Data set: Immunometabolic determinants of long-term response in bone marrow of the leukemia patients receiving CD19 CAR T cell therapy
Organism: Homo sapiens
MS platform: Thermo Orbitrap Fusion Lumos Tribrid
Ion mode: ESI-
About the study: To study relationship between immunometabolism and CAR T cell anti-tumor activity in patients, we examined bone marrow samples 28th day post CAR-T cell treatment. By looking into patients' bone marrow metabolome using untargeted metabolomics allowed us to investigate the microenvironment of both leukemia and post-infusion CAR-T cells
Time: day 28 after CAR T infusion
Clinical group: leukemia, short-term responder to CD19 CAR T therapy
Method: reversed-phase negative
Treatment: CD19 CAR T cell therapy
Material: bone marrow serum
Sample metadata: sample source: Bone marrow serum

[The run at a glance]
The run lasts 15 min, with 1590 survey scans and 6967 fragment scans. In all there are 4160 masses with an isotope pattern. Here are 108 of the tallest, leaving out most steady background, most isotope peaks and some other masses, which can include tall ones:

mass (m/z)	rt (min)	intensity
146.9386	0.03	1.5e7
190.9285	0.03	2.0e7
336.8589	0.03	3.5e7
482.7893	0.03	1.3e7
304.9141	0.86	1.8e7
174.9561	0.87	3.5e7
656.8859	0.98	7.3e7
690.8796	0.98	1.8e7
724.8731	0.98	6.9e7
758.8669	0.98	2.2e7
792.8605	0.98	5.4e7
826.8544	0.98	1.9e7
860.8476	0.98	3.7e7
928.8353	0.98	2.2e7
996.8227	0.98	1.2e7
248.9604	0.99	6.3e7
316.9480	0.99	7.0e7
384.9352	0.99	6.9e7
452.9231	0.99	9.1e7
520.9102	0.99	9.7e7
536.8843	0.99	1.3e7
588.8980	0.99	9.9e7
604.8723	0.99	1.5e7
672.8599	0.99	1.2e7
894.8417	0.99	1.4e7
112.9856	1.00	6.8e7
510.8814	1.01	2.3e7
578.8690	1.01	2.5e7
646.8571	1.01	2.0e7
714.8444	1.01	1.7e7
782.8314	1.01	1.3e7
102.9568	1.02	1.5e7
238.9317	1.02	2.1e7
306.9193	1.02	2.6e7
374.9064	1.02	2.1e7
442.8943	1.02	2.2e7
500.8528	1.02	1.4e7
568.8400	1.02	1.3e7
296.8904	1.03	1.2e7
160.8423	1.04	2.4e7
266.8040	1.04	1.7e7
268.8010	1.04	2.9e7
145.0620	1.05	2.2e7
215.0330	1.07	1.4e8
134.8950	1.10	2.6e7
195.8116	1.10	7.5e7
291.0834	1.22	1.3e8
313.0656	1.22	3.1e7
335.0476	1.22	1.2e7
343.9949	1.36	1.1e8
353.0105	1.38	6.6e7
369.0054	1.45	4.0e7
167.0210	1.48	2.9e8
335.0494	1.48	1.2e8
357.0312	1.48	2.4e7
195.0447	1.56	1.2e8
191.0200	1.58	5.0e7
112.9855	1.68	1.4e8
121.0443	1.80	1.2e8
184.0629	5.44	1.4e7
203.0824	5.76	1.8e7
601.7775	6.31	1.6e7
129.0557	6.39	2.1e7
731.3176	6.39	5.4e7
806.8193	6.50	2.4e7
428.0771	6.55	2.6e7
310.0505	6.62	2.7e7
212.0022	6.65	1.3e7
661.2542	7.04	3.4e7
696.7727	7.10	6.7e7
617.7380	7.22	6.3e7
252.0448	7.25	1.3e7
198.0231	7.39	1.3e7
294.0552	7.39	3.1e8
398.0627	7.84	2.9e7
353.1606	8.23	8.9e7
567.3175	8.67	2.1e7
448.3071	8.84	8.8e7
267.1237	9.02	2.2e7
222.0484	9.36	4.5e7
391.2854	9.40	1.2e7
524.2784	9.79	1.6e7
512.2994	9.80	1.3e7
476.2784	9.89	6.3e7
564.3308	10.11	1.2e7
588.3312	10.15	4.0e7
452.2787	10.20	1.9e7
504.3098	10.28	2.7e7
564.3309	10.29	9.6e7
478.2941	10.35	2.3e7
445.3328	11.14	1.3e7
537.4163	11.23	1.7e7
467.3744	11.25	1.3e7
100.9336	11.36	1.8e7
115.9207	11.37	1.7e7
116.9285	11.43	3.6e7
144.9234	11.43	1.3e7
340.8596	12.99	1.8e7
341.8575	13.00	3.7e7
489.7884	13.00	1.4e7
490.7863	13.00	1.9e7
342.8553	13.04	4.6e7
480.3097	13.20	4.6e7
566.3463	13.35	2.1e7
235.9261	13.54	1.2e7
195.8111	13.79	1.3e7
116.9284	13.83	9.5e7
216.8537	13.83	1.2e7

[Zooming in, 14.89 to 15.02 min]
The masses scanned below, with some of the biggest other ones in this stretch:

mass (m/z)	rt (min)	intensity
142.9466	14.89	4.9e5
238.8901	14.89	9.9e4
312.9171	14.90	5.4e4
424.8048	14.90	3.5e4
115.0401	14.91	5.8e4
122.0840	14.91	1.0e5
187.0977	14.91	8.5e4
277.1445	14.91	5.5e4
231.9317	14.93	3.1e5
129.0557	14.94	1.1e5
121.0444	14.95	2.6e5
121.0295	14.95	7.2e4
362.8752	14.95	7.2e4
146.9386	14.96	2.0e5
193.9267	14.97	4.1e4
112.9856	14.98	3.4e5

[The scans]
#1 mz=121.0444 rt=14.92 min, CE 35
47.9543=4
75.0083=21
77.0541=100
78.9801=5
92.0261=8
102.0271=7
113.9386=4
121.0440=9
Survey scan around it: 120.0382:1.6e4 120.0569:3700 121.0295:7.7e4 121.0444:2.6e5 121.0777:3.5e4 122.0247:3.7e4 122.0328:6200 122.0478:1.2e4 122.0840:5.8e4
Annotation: Losses from the precursor: CO2 to 77.0541. No confident formula. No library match.

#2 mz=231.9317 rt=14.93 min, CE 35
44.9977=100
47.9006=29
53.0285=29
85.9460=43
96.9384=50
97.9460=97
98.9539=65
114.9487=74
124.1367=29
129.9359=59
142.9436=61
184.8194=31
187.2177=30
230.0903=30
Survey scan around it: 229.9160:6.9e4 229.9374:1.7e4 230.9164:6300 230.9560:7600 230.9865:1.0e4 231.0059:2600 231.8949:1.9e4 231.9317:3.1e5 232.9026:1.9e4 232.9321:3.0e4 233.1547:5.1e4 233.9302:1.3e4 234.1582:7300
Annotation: Likely inorganic or metal-containing ion. Confidence 0.65.

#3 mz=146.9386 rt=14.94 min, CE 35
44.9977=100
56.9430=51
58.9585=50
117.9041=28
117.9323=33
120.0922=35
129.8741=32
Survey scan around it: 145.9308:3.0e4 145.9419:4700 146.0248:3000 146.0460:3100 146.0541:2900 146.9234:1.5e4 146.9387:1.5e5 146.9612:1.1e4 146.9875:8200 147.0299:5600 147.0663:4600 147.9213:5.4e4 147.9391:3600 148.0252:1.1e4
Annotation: Likely inorganic or metal-containing ion. Confidence 0.80.

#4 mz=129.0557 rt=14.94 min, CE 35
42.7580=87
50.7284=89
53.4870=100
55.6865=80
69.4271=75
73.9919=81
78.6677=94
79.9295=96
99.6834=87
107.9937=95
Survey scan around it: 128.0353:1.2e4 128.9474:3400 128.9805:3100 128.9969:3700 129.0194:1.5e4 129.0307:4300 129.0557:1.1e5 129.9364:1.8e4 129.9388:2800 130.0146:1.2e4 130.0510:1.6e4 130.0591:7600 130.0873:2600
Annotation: The ion is C6H9O3-. Much of the strong signal is not assigned to this ion.

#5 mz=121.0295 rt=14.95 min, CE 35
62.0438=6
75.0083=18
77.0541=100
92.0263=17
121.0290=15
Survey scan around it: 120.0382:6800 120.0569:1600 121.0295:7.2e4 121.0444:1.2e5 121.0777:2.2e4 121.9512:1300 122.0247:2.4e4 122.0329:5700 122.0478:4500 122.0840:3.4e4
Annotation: The ion is C7H5O2-. Much of the strong signal is not assigned to this ion. The spectrum may be mixed.

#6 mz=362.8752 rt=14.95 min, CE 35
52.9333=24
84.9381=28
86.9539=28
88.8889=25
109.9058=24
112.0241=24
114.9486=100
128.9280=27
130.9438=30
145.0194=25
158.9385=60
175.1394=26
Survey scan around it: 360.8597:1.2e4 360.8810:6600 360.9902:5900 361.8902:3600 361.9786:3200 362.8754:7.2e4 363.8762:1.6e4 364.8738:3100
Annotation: Likely inorganic or metal-containing ion. Confidence 0.65.

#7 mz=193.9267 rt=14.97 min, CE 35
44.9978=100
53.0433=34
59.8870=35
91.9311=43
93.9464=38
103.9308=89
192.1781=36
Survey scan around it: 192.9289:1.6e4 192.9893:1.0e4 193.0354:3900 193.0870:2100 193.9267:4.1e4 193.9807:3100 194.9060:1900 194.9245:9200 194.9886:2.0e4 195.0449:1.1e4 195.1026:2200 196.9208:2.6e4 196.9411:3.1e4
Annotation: Likely inorganic or metal-containing ion. Confidence 0.80.

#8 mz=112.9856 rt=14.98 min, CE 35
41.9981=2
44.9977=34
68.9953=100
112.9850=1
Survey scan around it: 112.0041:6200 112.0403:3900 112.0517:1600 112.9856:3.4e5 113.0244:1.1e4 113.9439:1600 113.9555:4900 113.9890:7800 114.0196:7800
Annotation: Likely Trifluoroacetic acid, O=C(O)C(F)(F)F (C2HF3O2, [M-H]-). Confidence 0.81. Class: Carboxylic acids and derivatives.
Peak assignments: 68.9953 CF3- (loss of CO2); 112.9850 C2F3O2- (precursor)
Chance of each structure for C2HF3O2 [M-H]-: 0.81 Trifluoroacetic acid, O=C(O)C(F)(F)F; 0.19 something else

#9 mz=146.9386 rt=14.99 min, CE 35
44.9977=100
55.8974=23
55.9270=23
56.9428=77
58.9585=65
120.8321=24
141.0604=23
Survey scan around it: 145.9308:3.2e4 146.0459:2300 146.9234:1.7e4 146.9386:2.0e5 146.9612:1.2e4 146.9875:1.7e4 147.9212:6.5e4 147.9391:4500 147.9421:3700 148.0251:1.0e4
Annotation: Likely inorganic or metal-containing ion. Confidence 0.80.

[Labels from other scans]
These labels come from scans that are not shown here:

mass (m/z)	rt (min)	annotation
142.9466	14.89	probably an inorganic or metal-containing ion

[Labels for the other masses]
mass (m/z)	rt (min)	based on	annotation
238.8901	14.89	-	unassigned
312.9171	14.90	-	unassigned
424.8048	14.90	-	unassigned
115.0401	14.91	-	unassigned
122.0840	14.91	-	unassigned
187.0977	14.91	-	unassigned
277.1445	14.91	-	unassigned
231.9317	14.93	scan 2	probably an inorganic or metal-containing ion
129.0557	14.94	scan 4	probably C6H9O3- (the spectrum may be mixed)
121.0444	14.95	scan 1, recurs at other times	unassigned (perhaps background, or a peak's tail)
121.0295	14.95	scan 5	probably C7H5O2- (the spectrum may be mixed)
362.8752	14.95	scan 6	probably an inorganic or metal-containing ion
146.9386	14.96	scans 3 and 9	probably an inorganic or metal-containing ion
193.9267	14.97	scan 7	probably an inorganic or metal-containing ion
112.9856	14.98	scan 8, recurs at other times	likely Trifluoroacetic acid, C2HF3O2 [M-H]-, usually a lab contaminant (perhaps background, or a peak's tail)